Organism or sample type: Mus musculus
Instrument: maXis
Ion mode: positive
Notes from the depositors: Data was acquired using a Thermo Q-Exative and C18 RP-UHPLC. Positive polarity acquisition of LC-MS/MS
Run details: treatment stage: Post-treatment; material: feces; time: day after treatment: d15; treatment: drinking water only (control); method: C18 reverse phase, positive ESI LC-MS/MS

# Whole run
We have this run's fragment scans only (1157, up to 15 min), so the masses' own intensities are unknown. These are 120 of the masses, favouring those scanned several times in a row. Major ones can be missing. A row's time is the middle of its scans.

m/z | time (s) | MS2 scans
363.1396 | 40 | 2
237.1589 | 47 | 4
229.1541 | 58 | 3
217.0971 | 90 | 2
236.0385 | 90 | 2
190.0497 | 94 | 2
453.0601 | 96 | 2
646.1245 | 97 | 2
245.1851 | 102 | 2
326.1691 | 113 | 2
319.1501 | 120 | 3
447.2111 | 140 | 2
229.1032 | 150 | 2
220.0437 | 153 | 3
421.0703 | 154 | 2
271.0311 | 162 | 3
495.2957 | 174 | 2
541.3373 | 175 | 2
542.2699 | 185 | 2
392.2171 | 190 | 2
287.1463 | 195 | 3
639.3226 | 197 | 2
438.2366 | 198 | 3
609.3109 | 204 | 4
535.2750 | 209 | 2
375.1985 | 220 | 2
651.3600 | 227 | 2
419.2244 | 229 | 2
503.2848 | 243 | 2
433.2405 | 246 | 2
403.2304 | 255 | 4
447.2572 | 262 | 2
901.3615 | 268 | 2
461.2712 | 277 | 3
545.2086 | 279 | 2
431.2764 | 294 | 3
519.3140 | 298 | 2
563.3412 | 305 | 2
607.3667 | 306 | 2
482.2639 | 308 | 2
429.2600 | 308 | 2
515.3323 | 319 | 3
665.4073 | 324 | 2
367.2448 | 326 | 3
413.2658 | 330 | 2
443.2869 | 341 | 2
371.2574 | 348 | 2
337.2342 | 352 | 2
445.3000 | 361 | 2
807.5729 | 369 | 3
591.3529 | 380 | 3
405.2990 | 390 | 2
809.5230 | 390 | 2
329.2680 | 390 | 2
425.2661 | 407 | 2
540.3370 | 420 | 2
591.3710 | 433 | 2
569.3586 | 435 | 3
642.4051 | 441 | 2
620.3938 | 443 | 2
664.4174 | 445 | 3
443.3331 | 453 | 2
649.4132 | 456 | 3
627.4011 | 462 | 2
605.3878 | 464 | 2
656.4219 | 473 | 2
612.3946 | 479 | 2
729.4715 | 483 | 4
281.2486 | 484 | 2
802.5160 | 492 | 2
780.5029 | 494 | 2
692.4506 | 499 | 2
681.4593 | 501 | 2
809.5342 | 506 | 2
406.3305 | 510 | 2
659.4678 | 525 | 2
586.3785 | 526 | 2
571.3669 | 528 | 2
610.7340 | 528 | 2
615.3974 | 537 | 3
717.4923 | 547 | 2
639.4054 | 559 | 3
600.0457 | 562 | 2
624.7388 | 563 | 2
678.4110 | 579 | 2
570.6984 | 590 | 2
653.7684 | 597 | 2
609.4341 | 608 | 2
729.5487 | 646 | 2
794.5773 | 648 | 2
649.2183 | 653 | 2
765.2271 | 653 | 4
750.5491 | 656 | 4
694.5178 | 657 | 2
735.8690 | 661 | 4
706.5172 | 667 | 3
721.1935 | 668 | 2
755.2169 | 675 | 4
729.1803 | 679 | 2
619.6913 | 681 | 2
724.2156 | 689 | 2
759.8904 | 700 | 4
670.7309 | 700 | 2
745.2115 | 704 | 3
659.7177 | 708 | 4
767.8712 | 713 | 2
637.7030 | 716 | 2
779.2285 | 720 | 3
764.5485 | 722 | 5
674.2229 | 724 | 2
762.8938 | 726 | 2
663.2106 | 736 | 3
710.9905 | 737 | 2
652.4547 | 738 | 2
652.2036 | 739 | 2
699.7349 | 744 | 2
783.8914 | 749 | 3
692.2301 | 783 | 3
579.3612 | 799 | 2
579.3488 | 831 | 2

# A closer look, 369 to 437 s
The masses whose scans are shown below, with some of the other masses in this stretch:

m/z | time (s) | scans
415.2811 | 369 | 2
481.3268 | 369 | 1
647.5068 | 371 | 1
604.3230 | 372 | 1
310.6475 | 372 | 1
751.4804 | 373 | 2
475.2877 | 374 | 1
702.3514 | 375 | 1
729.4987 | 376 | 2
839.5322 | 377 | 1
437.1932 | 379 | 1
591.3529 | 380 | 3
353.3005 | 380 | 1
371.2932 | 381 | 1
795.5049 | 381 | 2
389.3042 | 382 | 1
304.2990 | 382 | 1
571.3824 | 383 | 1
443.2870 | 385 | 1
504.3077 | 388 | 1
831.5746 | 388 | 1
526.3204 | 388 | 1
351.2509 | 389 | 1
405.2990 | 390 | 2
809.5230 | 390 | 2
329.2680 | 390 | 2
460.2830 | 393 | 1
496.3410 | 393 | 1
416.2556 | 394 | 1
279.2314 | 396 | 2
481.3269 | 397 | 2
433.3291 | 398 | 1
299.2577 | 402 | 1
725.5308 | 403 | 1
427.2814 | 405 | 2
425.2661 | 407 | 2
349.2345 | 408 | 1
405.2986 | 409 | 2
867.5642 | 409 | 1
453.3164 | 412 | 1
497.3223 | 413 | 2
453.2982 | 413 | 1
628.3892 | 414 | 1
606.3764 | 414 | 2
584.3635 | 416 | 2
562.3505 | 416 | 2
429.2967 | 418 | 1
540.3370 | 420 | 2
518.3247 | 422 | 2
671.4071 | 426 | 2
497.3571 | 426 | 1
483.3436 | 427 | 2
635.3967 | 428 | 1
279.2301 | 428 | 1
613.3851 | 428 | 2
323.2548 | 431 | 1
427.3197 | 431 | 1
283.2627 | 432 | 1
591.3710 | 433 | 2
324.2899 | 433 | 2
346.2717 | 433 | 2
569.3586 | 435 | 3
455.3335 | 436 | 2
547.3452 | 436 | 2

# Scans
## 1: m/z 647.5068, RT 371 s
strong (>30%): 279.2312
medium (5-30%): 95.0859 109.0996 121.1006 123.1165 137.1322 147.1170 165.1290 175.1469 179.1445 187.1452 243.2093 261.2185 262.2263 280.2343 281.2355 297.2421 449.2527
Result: Best ion formula, uncertain: C36H71O9+.
Fragment ions:
- 95.0859 C7H11+
- 121.1006 C9H13+
- 123.1165 C9H15+
- 137.1322 C10H17+
- 147.1170 C11H15+
- 175.1469 C13H19+
- 243.2093 C18H27+
- 279.2312 C18H31O2+
- 297.2421 C18H33O3+

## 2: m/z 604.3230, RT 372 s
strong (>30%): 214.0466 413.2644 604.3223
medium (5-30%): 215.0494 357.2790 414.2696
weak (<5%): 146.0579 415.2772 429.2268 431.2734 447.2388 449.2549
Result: Best ion formula, uncertain: C34H47NNaO7+.
Candidates for C34H47NO7 [M+Na]+, with the chance of each:
- CC(CCC(=O)O)C1CCC2C3C(O)CC4CC(OC(=O)CC5C(=O)Nc6ccccc65)CCC4(C)C3CC(O)C12C (in silico) (23%)
- something else (77%)
Fragment ions:
- 214.0466 C10H9NNaO3+
- 413.2644 C24H38NaO4+
- 604.3223 precursor

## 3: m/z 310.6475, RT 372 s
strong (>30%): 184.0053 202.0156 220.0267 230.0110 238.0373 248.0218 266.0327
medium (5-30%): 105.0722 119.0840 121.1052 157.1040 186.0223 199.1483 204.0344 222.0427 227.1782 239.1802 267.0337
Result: Not annotated.

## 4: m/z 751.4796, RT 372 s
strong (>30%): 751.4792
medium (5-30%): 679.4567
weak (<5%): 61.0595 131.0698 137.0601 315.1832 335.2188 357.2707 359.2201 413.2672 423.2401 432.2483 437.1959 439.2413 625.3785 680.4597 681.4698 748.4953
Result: Best ion formula, uncertain: C36H72NaO14+. This ion alone may not settle the call.
Fragment ions:
- 131.0698 C6H11O3+
- 137.0601 C8H9O2+
- 437.1959 C17H34NaO11+
- 679.4567 C33H68NaO12+ (loss of C3H4O2)
- 751.4792 precursor

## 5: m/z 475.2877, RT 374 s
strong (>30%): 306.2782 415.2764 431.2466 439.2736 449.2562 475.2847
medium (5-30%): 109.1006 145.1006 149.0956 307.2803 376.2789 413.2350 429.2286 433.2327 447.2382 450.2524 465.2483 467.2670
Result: Not annotated.

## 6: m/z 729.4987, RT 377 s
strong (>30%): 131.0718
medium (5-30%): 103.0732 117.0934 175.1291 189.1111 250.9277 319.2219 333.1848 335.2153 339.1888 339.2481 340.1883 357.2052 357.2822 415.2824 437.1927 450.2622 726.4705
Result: Best ion formula, uncertain: C36H73O14+. A better scan would help confirm this. Much of the strong signal is not assigned to this ion.

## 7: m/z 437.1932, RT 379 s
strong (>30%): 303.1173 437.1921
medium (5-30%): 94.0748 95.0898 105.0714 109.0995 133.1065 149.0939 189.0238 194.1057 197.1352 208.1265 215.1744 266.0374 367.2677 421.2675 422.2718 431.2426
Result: Best ion formula, uncertain: C24H30NaO6+.

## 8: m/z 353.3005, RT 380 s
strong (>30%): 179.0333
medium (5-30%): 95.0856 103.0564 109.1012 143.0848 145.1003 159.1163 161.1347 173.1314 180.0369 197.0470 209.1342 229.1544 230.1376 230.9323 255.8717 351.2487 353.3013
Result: Small ions: 109.1012 C8H13+, 95.0856 C7H11+.

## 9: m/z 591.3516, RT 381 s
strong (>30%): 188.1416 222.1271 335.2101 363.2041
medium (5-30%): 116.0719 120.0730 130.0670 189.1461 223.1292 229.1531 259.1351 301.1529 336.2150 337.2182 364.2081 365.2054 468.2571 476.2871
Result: Best ion formula, uncertain: C34H47N4O5+.
Fragment ions:
- 116.0719 C5H10NO2+
- 222.1271 C16H16N+
- 229.1531 C11H21N2O3+
- 365.2054 C19H29N2O5+
- 476.2871 C29H38N3O3+

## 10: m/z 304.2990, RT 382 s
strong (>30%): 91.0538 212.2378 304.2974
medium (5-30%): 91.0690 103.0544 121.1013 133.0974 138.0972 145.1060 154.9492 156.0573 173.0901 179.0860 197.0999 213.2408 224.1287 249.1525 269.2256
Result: Best ion formula, uncertain: C21H38N+. Much of the strong signal is not assigned to this ion.

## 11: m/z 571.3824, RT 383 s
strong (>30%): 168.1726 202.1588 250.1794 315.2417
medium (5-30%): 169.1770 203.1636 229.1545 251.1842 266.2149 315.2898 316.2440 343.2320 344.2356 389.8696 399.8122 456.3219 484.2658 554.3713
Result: No annotation.

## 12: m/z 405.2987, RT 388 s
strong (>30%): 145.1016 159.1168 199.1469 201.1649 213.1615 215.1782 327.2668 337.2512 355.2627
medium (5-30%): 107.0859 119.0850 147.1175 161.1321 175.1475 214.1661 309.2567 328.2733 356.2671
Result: C25H40O4, [M+H]+: methyl (3alpha)-3-hydroxy-12-oxocholan-24-oate or an isomer (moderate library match). COC(=O)CCC(C)C1CCC2C3CCC4CC(O)CCC4(C)C3CC(=O)C12C.
Fragment ions:
- 107.0859 C8H11+
- 119.0850 C9H11+
- 145.1016 C11H13+
- 147.1175 C11H15+
- 159.1168 C12H15+
- 161.1321 C12H17+
- 175.1475 C13H19+
- 199.1469 C15H19+
- 201.1649 C15H21+
- 215.1782 C16H23+
- 309.2567 C23H33+
- 327.2668 C23H35O+ (loss of C2H6O3)
- 337.2512 C24H33O+
- 355.2627 C24H35O2+

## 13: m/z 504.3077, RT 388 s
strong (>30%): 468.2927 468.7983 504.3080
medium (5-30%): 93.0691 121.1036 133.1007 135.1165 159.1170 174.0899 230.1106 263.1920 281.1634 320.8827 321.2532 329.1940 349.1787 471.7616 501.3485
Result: Small ions: 159.1170 C12H15+, 135.1165 C10H15+.

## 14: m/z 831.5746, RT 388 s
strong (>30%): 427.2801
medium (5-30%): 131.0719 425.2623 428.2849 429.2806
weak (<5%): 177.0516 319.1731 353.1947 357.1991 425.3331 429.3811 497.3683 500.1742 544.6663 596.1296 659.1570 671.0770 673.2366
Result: Comes out with scan 12, and the two masses fit one molecule, C25H40O4, as [M+H]+ there and [2M+Na]+ here. That would make the ion C50H80NaO8+.
Fragment ions:
- 427.2801 C25H40NaO4+

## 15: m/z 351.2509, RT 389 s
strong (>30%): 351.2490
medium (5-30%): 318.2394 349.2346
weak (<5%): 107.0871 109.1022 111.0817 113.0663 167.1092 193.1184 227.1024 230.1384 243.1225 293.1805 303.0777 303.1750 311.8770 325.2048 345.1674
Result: Best ion formula, uncertain: C19H36NaO4+. This ion alone may not settle the call.

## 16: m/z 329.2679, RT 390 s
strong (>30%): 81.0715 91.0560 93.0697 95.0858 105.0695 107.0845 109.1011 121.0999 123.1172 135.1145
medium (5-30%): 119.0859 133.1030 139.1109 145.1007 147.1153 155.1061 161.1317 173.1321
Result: The ion is C19H37O4+. A better scan would help confirm this.
Fragment ions:
- 93.0697 C7H9+
- 95.0858 C7H11+
- 105.0695 C8H9+
- 107.0845 C8H11+
- 109.1011 C8H13+
- 119.0859 C9H11+
- 121.0999 C9H13+
- 123.1172 C9H15+
- 139.1109 C9H15O+
- 145.1007 C11H13+
- 155.1061 C9H15O2+
- 161.1317 C12H17+
- 173.1321 C13H17+

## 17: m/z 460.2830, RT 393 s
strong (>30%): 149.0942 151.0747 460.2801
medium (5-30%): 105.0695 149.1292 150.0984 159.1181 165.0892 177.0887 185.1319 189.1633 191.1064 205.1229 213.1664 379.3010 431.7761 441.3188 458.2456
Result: Small ions: 159.1181 C12H15+, 105.0695 C8H9+.

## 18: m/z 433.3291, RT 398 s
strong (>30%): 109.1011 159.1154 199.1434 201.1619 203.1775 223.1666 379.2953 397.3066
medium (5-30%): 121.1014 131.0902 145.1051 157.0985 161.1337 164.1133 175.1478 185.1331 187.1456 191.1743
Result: The ion is C27H45O4+. A better scan would help confirm this.

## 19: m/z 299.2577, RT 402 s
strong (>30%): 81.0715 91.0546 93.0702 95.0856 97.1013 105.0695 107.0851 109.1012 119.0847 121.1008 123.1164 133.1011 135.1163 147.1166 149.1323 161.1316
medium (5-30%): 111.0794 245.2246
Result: A weak lead: FA 18:1;O, C18H34O3, [M+H]+.
Fragment ions:
- 91.0546 C7H7+
- 93.0702 C7H9+
- 95.0856 C7H11+
- 97.1013 C7H13+
- 105.0695 C8H9+
- 107.0851 C8H11+
- 109.1012 C8H13+
- 111.0794 C7H11O+
- 119.0847 C9H11+
- 121.1008 C9H13+
- 123.1164 C9H15+
- 133.1011 C10H13+
- 135.1163 C10H15+
- 147.1166 C11H15+
- 149.1323 C11H17+
- 161.1316 C12H17+
- 245.2246 C18H29+ (loss of 3 H2O)

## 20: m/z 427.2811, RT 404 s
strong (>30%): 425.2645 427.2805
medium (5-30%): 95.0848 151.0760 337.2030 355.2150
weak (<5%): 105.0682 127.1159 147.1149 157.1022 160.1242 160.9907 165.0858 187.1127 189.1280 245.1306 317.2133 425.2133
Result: Small ions: 157.1022 C12H13+. Tentative formulas, best first: C22H39N2O6+, score 0.15.

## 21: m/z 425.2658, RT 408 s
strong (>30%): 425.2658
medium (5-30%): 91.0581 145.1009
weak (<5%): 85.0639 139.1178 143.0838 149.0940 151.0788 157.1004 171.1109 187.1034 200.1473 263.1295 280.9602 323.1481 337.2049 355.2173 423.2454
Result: Best ion formula, uncertain: C25H38NaO4+. A better scan would help confirm this.

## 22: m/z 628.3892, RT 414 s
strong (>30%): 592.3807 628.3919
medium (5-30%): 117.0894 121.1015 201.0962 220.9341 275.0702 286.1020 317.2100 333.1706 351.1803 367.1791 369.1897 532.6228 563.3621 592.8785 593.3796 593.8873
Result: Small ions: 121.1015 C9H13+.

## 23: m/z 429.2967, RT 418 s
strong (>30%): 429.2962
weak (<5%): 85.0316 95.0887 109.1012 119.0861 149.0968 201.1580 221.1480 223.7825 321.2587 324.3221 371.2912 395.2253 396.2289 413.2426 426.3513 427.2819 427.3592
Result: Best ion formula, uncertain: C27H41O4+. A better scan would help confirm this.

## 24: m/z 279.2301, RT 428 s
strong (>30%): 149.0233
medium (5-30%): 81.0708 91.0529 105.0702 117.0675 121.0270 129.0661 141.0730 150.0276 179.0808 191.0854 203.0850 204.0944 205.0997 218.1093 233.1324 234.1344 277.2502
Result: Best ion formula, uncertain: C18H31O2+. A better scan would help confirm this. Much of the strong signal is not assigned to this ion.

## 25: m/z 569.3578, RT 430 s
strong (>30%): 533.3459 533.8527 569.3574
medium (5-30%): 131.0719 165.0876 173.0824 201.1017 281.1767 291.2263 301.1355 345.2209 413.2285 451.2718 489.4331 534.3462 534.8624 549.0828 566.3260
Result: No annotation.

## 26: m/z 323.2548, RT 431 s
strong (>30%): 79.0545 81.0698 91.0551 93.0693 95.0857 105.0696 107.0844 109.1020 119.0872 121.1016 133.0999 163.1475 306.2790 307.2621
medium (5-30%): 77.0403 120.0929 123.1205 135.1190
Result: Small ions: 121.1016 C9H13+, 109.1020 C8H13+, 105.0696 C8H9+, 95.0857 C7H11+, 91.0551 C7H7+, 81.0698 C6H9+, 79.0545 C6H7+.

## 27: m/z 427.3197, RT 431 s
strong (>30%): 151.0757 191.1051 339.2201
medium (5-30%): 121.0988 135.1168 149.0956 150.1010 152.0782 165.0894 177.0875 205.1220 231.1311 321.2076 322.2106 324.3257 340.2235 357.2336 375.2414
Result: Best ion formula, uncertain: C28H43O3+. Likely class: Prenol lipids.
Candidates for C28H42O3 [M+H]+, with the chance of each:
- 13'-Hydroxy-gamma-tocotrienol, CC(=CCCC(C)=CCCC(C)=CCCC1(C)CCc2cc(O)c(C)c(C)c2O1)CO (30%)
- something else (70%)
Fragment ions:
- 135.1168 C10H15+
- 149.0956 C10H13O+
- 151.0757 C9H11O2+
- 191.1051 C12H15O2+
- 205.1220 C13H17O2+

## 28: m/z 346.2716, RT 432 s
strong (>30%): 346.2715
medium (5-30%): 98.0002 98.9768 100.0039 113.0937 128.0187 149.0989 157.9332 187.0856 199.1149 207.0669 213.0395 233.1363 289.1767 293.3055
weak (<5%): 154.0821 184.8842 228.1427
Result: Best ion formula, uncertain: C20H37NNaO2+. A better scan would help confirm this.

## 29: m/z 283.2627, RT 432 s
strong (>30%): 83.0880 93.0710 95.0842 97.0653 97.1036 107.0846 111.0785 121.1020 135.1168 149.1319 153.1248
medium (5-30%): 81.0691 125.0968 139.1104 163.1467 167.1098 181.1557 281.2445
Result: Ion C18H35O2+, likely [M+H]+ of C18H34O2; structure open.
Fragment ions:
- 81.0691 C6H9+
- 93.0710 C7H9+
- 95.0842 C7H11+
- 97.0653 C6H9O+
- 107.0846 C8H11+
- 121.1020 C9H13+
- 125.0968 C8H13O+
- 135.1168 C10H15+
- 139.1104 C9H15O+
- 149.1319 C11H17+

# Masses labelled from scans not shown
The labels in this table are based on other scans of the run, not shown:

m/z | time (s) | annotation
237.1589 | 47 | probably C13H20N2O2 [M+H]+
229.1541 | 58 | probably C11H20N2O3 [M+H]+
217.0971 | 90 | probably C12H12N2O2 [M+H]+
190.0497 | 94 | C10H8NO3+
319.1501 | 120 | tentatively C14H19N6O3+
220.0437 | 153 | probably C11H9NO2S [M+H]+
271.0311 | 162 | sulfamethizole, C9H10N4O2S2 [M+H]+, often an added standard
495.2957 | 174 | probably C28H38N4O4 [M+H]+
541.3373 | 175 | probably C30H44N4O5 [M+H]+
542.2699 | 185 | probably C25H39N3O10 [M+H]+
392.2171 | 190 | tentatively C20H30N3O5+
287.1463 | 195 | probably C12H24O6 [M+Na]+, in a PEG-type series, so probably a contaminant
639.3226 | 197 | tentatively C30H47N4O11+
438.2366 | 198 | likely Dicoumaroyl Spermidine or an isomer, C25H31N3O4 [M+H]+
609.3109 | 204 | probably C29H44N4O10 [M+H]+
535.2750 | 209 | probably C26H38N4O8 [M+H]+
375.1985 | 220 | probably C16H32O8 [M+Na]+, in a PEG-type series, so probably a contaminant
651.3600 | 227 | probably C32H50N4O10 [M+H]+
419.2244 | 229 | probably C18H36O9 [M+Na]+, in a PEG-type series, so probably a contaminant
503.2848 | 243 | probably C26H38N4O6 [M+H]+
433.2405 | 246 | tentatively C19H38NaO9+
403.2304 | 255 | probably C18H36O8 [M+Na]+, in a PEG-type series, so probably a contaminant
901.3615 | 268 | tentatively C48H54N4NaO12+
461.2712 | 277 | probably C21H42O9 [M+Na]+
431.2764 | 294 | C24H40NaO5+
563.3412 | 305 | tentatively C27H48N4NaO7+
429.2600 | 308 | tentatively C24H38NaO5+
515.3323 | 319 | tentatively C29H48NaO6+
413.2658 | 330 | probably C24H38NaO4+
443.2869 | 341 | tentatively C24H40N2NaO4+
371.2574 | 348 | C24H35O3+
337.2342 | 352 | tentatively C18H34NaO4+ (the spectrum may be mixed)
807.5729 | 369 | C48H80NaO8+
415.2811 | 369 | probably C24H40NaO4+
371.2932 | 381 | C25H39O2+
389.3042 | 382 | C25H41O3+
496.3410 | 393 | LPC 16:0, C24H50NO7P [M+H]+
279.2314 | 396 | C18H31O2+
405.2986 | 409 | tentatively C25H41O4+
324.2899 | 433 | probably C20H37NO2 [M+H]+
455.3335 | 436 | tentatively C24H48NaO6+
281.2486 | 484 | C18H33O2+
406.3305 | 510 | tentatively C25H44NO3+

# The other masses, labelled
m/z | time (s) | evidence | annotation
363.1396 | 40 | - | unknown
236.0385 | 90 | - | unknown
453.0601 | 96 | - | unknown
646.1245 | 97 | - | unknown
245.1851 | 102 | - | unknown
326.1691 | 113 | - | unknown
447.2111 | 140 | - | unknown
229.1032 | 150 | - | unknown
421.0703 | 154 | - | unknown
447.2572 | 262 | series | probably a PEG-type polymer or detergent, one of a series 44.026 Da apart in neutral mass
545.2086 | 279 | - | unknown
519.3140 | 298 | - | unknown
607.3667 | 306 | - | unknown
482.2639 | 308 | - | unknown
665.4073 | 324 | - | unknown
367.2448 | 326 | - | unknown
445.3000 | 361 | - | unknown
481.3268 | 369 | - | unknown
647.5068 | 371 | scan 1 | tentatively C36H71O9+
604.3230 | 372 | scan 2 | tentatively C34H47NNaO7+
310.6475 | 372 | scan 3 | unknown
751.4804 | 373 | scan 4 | tentatively C36H72NaO14+
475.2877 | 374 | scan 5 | unknown
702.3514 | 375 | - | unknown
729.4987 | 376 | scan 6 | tentatively C36H73O14+ (the spectrum may be mixed)
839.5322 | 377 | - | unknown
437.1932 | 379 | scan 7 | tentatively C24H30NaO6+
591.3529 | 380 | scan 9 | tentatively C34H47N4O5+
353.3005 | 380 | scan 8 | unknown
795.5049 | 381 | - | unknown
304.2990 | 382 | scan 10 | tentatively C21H38N+ (the spectrum may be mixed)
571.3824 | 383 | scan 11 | unknown
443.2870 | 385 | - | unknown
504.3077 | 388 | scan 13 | unknown
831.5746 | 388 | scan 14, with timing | probably [2M+Na]+ of the molecule that gives 405.2990 (C25H40O4)
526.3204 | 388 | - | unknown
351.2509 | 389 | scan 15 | tentatively C19H36NaO4+
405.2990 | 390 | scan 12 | tentatively methyl (3alpha)-3-hydroxy-12-oxocholan-24-oate or an isomer, C25H40O4 [M+H]+
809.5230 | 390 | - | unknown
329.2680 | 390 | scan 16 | probably C19H37O4+
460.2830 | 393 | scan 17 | unknown
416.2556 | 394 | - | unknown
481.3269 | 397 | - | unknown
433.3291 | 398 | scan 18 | probably C27H45O4+
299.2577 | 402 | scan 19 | tentatively FA 18:1;O, C18H34O3 [M+H]+
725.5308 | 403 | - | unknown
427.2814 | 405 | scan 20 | unknown
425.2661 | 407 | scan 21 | tentatively C25H38NaO4+
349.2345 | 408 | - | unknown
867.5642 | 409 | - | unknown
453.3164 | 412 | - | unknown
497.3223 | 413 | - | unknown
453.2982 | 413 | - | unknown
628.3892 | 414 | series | probably a PEG-type polymer or detergent, one of a series 44.026 Da apart in neutral mass
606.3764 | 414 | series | probably a PEG-type polymer or detergent, one of a series 44.026 Da apart in neutral mass
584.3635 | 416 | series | probably a PEG-type polymer or detergent, one of a series 44.026 Da apart in neutral mass
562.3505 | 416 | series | probably a PEG-type polymer or detergent, one of a series 44.026 Da apart in neutral mass
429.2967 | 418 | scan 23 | tentatively C27H41O4+
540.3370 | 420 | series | probably a PEG-type polymer or detergent, one of a series 44.026 Da apart in neutral mass
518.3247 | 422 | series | probably a PEG-type polymer or detergent, one of a series 44.026 Da apart in neutral mass
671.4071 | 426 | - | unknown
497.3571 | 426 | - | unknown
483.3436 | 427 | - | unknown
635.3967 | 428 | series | probably a PEG-type polymer or detergent, one of a series 44.026 Da apart in neutral mass
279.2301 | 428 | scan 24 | tentatively C18H31O2+ (the spectrum may be mixed)
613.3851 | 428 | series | probably a PEG-type polymer or detergent, one of a series 44.026 Da apart in neutral mass
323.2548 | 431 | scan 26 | unknown
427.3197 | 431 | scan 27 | tentatively C28H43O3+
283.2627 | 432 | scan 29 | probably C18H34O2 [M+H]+
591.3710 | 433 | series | probably a PEG-type polymer or detergent, one of a series 44.026 Da apart in neutral mass
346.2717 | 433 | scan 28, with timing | probably [M+Na]+ of the molecule that gives 324.2899 (C20H37NO2)
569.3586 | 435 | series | probably a PEG-type polymer or detergent, one of a series 44.026 Da apart in neutral mass
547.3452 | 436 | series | probably a PEG-type polymer or detergent, one of a series 44.026 Da apart in neutral mass
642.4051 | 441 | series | probably a PEG-type polymer or detergent, one of a series 44.026 Da apart in neutral mass
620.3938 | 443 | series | probably a PEG-type polymer or detergent, one of a series 44.026 Da apart in neutral mass
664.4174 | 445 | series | probably a PEG-type polymer or detergent, one of a series 44.026 Da apart in neutral mass
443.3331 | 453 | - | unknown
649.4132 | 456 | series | probably a PEG-type polymer or detergent, one of a series 44.026 Da apart in neutral mass
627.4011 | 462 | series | probably a PEG-type polymer or detergent, one of a series 44.026 Da apart in neutral mass
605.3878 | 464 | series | probably a PEG-type polymer or detergent, one of a series 44.026 Da apart in neutral mass
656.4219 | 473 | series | probably a PEG-type polymer or detergent, one of a series 44.026 Da apart in neutral mass
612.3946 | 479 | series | probably a PEG-type polymer or detergent, one of a series 44.026 Da apart in neutral mass
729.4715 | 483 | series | probably a PEG-type polymer or detergent, one of a series 44.026 Da apart in neutral mass
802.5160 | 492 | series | probably a PEG-type polymer or detergent, one of a series 44.026 Da apart in neutral mass
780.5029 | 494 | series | probably a PEG-type polymer or detergent, one of a series 44.026 Da apart in neutral mass
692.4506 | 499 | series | probably a PEG-type polymer or detergent, one of a series 44.026 Da apart in neutral mass
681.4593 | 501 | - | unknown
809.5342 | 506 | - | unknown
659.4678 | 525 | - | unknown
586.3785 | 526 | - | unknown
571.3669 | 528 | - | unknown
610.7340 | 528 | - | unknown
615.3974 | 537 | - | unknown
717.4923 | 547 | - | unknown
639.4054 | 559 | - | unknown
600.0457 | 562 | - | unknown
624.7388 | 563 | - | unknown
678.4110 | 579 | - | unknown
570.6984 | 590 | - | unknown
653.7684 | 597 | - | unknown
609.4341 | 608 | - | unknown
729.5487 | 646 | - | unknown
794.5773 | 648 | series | probably a PEG-type polymer or detergent, one of a series 44.026 Da apart in neutral mass
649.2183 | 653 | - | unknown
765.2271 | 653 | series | probably a PEG-type polymer or detergent, one of a series 44.026 Da apart in neutral mass
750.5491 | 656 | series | probably a PEG-type polymer or detergent, one of a series 44.026 Da apart in neutral mass
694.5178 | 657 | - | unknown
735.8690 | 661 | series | probably a PEG-type polymer or detergent, one of a series 44.026 Da apart in neutral mass
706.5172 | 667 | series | probably a PEG-type polymer or detergent, one of a series 44.026 Da apart in neutral mass
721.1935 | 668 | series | probably a PEG-type polymer or detergent, one of a series 44.026 Da apart in neutral mass
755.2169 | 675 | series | probably a PEG-type polymer or detergent, one of a series 44.026 Da apart in neutral mass
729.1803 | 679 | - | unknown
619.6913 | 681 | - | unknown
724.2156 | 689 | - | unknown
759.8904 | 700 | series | probably a PEG-type polymer or detergent, one of a series 44.026 Da apart in neutral mass
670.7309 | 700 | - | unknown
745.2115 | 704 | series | probably a PEG-type polymer or detergent, one of a series 44.026 Da apart in neutral mass
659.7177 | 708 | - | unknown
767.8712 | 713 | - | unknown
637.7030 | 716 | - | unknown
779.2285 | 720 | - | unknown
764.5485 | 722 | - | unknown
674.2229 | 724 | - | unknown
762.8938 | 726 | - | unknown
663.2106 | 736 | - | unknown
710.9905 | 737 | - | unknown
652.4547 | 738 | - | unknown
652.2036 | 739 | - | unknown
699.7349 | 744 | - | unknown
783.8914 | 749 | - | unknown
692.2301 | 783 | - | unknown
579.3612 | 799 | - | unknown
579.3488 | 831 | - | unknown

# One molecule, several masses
- At 390 s, 2 masses probably come from one molecule, tentatively methyl (3alpha)-3-hydroxy-12-oxocholan-24-oate or an isomer (C25H40O4): 405.2990 [M+H]+ and 831.5746 [2M+Na]+.
- At 433 s, 2 masses probably come from one molecule, C20H37NO2: 324.2899 [M+H]+ and 346.2717 [M+Na]+.